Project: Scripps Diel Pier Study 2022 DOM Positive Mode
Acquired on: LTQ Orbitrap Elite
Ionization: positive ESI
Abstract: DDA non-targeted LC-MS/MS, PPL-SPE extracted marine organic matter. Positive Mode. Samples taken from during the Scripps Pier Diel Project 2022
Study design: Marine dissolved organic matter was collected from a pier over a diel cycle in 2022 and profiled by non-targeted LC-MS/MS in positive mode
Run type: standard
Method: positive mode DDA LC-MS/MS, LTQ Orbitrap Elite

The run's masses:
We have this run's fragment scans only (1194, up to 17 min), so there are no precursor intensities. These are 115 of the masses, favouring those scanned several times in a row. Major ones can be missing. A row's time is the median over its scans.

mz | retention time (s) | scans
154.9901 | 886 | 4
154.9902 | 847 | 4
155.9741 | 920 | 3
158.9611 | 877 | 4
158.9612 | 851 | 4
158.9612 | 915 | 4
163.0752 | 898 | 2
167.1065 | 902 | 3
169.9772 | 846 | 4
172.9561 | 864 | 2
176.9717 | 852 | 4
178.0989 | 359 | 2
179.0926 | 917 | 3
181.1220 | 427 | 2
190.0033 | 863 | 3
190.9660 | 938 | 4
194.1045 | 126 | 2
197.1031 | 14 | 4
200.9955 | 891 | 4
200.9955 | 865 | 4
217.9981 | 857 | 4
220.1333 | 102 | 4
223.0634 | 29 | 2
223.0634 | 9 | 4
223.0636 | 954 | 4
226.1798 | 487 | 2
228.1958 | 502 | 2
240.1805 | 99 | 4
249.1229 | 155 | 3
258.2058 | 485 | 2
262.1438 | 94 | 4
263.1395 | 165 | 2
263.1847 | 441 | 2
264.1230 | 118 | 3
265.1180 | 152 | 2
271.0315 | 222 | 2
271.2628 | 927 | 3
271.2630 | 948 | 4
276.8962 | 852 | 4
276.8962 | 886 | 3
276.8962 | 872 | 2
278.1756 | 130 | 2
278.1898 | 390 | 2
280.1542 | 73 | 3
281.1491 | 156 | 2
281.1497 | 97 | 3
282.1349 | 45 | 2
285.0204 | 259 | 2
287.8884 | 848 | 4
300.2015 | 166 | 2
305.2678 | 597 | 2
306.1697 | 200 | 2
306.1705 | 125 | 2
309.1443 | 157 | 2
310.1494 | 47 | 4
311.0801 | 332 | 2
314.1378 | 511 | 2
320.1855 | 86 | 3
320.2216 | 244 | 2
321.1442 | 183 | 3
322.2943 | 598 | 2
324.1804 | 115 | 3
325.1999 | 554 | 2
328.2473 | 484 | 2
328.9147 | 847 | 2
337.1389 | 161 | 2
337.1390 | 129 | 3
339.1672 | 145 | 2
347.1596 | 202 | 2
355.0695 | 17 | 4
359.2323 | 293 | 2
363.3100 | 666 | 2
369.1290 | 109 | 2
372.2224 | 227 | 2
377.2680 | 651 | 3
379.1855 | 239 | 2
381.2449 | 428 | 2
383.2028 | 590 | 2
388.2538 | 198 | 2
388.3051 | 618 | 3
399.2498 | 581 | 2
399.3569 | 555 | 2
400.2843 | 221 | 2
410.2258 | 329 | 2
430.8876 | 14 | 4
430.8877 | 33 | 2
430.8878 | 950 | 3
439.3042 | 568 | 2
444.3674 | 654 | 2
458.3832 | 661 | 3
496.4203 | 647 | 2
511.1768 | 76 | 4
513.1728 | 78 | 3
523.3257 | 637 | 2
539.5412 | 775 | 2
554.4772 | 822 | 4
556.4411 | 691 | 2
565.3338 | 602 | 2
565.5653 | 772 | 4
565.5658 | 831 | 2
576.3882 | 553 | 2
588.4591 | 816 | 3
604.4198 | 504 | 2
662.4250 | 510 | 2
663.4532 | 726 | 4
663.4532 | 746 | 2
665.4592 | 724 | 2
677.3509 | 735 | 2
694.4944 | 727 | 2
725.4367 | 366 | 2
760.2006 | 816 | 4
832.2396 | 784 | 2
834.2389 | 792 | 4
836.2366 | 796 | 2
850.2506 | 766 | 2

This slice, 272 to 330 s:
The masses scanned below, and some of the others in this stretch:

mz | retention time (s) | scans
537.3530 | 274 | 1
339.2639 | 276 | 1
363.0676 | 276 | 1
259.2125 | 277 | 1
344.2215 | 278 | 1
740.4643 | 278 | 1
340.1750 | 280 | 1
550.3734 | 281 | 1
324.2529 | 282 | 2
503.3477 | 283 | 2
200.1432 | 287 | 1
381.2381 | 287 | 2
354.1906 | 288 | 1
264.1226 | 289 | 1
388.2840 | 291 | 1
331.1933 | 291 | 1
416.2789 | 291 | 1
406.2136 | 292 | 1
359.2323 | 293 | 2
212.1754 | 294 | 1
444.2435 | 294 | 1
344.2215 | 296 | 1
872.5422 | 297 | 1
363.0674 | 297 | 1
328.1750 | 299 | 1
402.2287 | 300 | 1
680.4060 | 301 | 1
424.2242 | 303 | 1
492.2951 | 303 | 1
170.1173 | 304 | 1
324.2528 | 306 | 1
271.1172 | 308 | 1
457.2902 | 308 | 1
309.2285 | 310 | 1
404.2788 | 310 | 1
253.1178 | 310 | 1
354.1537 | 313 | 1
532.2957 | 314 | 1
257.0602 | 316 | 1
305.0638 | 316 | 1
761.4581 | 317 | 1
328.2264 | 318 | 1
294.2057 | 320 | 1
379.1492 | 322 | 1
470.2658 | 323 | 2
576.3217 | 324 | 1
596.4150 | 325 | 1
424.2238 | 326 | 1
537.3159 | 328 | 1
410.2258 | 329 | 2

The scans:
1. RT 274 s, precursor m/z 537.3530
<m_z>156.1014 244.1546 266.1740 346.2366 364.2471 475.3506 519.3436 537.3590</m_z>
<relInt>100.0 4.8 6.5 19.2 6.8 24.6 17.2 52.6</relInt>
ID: Low-mass fragments fit 156.1014 C8H14NO2+. No formula scored well. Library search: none.

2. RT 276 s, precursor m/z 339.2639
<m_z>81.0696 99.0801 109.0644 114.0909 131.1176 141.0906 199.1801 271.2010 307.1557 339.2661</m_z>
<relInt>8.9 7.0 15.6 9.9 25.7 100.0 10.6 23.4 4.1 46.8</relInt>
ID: Fragments: 141.0906 C8H13O2+, 131.1176 C6H15N2O+. C19H35N2O3+; most likely C19H34N2O3 as [M+H]+. No structure assigned. Estimated probability 0.84.

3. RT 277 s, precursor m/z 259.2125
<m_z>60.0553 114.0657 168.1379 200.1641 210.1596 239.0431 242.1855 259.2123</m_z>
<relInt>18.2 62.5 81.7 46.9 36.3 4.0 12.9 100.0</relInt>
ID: Assigned ions: 200.1641 C11H22NO2+, 168.1379 C10H18NO+, 114.0657 C4H8N3O+. C12H27N4O2+; most likely C12H26N4O2 as [M+H]+. No structure assigned. Estimated probability 0.79.

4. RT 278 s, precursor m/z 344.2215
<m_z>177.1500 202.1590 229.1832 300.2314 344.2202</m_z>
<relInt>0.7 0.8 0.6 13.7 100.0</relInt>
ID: Fragments: 300.2314 C20H30NO+, 202.1590 C14H20N+. Ion formula C21H30NO3+; adduct and structure open. Estimated probability 1.00.

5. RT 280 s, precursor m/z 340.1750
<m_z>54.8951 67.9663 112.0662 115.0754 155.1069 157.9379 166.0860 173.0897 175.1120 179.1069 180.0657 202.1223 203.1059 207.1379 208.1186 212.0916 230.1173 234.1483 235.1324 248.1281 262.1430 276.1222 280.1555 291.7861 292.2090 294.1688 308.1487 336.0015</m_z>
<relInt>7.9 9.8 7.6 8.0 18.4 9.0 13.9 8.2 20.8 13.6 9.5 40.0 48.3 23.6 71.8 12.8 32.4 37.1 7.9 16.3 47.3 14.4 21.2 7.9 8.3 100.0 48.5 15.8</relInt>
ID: C17H26NO6+; most likely C17H25NO6 as [M+H]+. No structure assigned. Estimated probability 0.91.

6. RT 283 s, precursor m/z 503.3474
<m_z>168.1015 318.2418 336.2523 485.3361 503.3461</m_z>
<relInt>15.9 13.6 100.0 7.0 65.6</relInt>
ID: Assigned ions: 485.3361 C29H45N2O4+, 336.2523 C20H34NO3+, 318.2418 C20H32NO2+, 168.1015 C9H14NO2+. Tentative composition C29H47N2O5+. Estimated probability 0.89.

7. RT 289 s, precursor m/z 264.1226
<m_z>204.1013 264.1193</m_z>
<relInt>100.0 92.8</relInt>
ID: Mass differences fit C2H4O2 to 204.1013. Tentative formulas, best first: C14H18NO4+ 0.90. The first would be C14H17NO4 as [M+H]+. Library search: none.

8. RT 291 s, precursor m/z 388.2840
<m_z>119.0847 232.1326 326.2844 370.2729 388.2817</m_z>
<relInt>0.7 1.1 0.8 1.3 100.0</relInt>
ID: Fragments: 370.2729 C24H36NO2+, 232.1326 C14H18NO2+. Ion formula C24H38NO3+; adduct and structure open. Estimated probability 0.99.

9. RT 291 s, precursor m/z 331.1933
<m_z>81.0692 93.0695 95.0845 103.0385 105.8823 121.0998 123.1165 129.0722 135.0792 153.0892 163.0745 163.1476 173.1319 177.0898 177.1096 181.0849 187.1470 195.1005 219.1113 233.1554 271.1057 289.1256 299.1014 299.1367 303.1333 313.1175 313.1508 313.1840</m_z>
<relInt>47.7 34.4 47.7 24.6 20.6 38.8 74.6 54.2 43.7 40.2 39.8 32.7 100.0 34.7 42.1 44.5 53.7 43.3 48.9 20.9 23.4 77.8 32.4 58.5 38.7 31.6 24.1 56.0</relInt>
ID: Low-mass fragments fit 173.1319 C13H17+, 123.1165 C9H15+, 95.0845 C7H11+, 93.0695 C7H9+, 81.0692 C6H9+. No formula scored well. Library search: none.

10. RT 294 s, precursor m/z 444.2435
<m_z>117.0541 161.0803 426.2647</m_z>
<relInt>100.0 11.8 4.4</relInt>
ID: Peaks explained: 161.0803 C7H13O4+, 117.0541 C5H9O3+. C18H38NO11+; most likely C18H34O11 as [M+NH4]+. No structure assigned. Estimated probability 0.97.
Candidates for C18H34O11 [M+NH4]+, with the chance of each: 0.46 COC(=O)COCCOCCOCCOCCOCCOCCOCC(=O)OC; 0.05 O=C(O)CCOCCOCCOCCOCCOCCOCCOCCC(=O)O; 0.49 something else

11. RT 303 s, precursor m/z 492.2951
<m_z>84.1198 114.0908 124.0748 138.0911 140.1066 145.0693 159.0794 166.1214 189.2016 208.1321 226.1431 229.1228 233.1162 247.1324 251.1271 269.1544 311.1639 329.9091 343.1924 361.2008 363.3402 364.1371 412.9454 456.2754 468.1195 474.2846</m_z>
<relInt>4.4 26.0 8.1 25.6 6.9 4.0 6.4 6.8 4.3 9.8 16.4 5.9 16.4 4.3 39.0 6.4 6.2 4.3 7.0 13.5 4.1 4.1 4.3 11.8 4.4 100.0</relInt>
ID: Assigned ions: 474.2846 C27H40NO6+, 251.1271 C14H19O4+. Ion formula C27H42NO7+; adduct and structure open. Estimated probability 0.99.

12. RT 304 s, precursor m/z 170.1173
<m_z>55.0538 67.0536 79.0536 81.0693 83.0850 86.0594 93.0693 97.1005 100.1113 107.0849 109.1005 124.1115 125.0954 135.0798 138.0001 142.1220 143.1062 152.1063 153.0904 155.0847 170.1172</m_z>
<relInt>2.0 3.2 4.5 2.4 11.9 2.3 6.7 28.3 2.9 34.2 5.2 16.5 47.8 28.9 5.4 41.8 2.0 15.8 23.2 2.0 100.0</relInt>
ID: Assigned ions: 142.1220 C8H16NO+, 135.0798 C9H11O+, 125.0954 C8H13O+, 107.0849 C8H11+. Ion formula C9H16NO2+; adduct and structure open. Estimated probability 1.00.

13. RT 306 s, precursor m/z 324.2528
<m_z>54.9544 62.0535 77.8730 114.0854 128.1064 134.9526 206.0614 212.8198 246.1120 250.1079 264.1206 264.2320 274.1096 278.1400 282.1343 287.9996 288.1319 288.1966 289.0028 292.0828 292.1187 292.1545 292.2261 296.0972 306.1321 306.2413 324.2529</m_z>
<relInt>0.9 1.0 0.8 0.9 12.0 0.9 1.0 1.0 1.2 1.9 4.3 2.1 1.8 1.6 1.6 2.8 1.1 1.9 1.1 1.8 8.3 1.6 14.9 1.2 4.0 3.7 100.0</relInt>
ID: Assigned ions: 306.2413 C19H32NO2+, 292.2261 C18H30NO2+, 264.2320 C17H30NO+, 128.1064 C7H14NO+. Ion formula C19H34NO3+; adduct and structure open. Estimated probability 0.98.
Candidates for C19H35NO4 [M+H-H2O]+, with the chance of each: 0.10 2-(3-hydroxyoctyl)-5-oxo-1-pyrrolidineheptanoic acid, CCCCCC(O)CCC1CCC(=O)N1CCCCCCC(=O)O; 0.90 something else

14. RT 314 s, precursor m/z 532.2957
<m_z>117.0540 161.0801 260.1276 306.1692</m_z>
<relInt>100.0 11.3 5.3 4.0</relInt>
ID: Low-mass fragments fit 161.0801 C7H13O4+, 117.0540 C5H9O3+. No formula scored well. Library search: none.

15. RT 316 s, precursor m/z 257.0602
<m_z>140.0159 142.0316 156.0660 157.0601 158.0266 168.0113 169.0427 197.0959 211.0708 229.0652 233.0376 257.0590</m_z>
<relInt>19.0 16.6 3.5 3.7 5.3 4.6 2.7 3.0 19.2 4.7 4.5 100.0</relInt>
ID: Mass differences fit CO to 229.0652. Low-mass fragments fit 157.0601 C6H9N2O3+. No formula scored well. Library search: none.

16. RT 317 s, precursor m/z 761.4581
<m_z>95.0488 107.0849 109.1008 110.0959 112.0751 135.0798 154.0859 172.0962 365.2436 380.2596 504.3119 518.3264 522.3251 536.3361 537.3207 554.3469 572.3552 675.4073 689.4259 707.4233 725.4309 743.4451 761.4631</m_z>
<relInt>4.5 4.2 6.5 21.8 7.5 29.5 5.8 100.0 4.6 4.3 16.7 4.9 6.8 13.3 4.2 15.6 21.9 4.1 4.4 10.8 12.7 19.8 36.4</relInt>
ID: Mass differences fit H2O to 743.4451, 3 H2O to 707.4233. Low-mass fragments fit 172.0962 C8H14NO3+, 135.0798 C9H11O+, 112.0751 C6H10NO+, 110.0959 C7H12N+, 109.1008 C8H13+. No formula scored well. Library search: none.

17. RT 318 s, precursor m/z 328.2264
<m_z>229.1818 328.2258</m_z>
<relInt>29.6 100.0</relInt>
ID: Tentative composition C21H30NO2+. Estimated probability 0.80.

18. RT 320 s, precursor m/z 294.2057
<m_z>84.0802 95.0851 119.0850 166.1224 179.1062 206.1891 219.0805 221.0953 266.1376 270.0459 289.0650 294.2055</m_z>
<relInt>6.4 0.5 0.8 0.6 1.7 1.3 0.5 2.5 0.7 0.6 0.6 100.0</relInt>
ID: Peaks explained: 206.1891 C14H24N+, 179.1062 C11H15O2+, 119.0850 C9H11+, 84.0802 C5H10N+. C17H28NO3+; most likely C17H27NO3 as [M+H]+. No structure assigned. Estimated probability 0.86.
Candidates for C17H27NO3 [M+H]+, with the chance of each: 0.13 CCCOCC1CC(CC#CCN2CCCCC2)C(=O)O1; 0.03 1-(3,4-diethoxyphenyl)-3-pyrrolidin-1-ylpropan-1-ol, CCOc1ccc(C(O)CCN2CCCC2)cc1OCC; 0.84 something else

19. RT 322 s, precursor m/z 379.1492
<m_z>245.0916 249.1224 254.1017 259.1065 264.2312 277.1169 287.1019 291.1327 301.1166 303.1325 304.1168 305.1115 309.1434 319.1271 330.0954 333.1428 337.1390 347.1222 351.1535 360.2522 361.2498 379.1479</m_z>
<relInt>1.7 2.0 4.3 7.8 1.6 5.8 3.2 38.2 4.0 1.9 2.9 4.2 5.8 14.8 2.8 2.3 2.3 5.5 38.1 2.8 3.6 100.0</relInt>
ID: Fragments: 351.1535 C17H23N2O6+, 319.1271 C16H19N2O5+, 291.1327 C15H19N2O4+. Tentative composition C18H23N2O7+. Estimated probability 0.82.

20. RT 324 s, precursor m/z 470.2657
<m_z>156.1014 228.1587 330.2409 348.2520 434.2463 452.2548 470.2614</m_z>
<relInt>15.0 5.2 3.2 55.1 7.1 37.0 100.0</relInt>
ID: Mass differences fit H2O to 452.2548. Low-mass fragments fit 156.1014 C8H14NO2+. Tentative formulas, best first: C23H40N3O5S+ 0.17. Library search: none.

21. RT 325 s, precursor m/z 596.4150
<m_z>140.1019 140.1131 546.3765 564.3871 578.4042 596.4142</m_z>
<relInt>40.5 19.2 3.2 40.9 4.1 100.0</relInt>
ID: Mass differences fit H2O to 578.4042, CH4O to 564.3871. No formula scored well. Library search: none.

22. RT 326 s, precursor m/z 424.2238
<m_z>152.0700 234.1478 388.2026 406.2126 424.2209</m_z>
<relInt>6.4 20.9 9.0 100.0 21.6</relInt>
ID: Mass differences fit H2O to 406.2126. C23H35ClNO4+; most likely C23H34ClNO4 as [M+H]+. No structure assigned. This scan alone may not settle the call. Estimated probability 0.84.

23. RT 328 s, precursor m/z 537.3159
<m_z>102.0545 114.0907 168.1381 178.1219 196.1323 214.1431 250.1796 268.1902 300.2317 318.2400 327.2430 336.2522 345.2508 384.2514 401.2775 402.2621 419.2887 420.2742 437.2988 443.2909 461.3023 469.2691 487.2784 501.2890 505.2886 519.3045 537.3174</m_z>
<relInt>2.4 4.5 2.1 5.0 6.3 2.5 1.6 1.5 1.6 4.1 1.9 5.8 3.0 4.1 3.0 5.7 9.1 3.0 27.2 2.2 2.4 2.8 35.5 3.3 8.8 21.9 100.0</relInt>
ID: Assigned ions: 487.2784 C27H39N2O6+, 437.2988 C24H41N2O5+. Tentative composition C28H45N2O8+. Estimated probability 0.79.

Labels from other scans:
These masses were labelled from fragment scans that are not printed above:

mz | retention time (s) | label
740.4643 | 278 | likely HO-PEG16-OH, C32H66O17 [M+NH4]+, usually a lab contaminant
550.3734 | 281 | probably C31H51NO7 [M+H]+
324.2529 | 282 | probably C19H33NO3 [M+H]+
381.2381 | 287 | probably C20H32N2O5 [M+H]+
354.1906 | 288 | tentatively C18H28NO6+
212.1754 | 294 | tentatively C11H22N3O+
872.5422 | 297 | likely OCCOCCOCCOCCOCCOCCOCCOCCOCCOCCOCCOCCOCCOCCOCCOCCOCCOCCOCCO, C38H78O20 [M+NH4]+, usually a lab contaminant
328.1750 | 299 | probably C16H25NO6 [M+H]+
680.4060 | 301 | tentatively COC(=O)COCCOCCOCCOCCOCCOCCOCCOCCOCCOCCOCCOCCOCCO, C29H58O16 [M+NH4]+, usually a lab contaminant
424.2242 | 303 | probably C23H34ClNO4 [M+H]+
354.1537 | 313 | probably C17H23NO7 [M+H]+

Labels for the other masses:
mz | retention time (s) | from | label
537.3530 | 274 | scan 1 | unlabelled
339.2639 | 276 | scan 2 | probably C19H34N2O3 [M+H]+
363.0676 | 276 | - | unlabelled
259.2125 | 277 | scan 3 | probably C12H26N4O2 [M+H]+
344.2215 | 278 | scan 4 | C21H30NO3+
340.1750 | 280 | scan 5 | probably C17H25NO6 [M+H]+
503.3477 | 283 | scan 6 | tentatively C29H47N2O5+
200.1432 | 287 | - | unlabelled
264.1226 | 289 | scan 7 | unlabelled
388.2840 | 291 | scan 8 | C24H38NO3+
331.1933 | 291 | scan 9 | unlabelled
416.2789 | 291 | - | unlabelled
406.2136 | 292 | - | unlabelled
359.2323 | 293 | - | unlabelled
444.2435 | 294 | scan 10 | probably C18H34O11 [M+NH4]+
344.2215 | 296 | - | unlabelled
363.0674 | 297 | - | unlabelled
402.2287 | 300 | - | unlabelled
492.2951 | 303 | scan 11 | C27H42NO7+
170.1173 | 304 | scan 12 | C9H16NO2+
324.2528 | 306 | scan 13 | C19H34NO3+
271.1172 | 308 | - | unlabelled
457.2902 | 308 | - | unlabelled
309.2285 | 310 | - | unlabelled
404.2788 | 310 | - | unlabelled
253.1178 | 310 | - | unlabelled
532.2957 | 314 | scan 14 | unlabelled
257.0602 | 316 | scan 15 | unlabelled
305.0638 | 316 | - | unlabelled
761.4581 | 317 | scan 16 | unlabelled
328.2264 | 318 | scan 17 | tentatively C21H30NO2+
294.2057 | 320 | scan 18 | probably C17H27NO3 [M+H]+
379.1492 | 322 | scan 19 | tentatively C18H23N2O7+
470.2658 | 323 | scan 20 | unlabelled
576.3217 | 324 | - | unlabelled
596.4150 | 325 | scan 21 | unlabelled
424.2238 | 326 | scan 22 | probably C23H34ClNO4 [M+H]+
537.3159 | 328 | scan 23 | tentatively C28H45N2O8+
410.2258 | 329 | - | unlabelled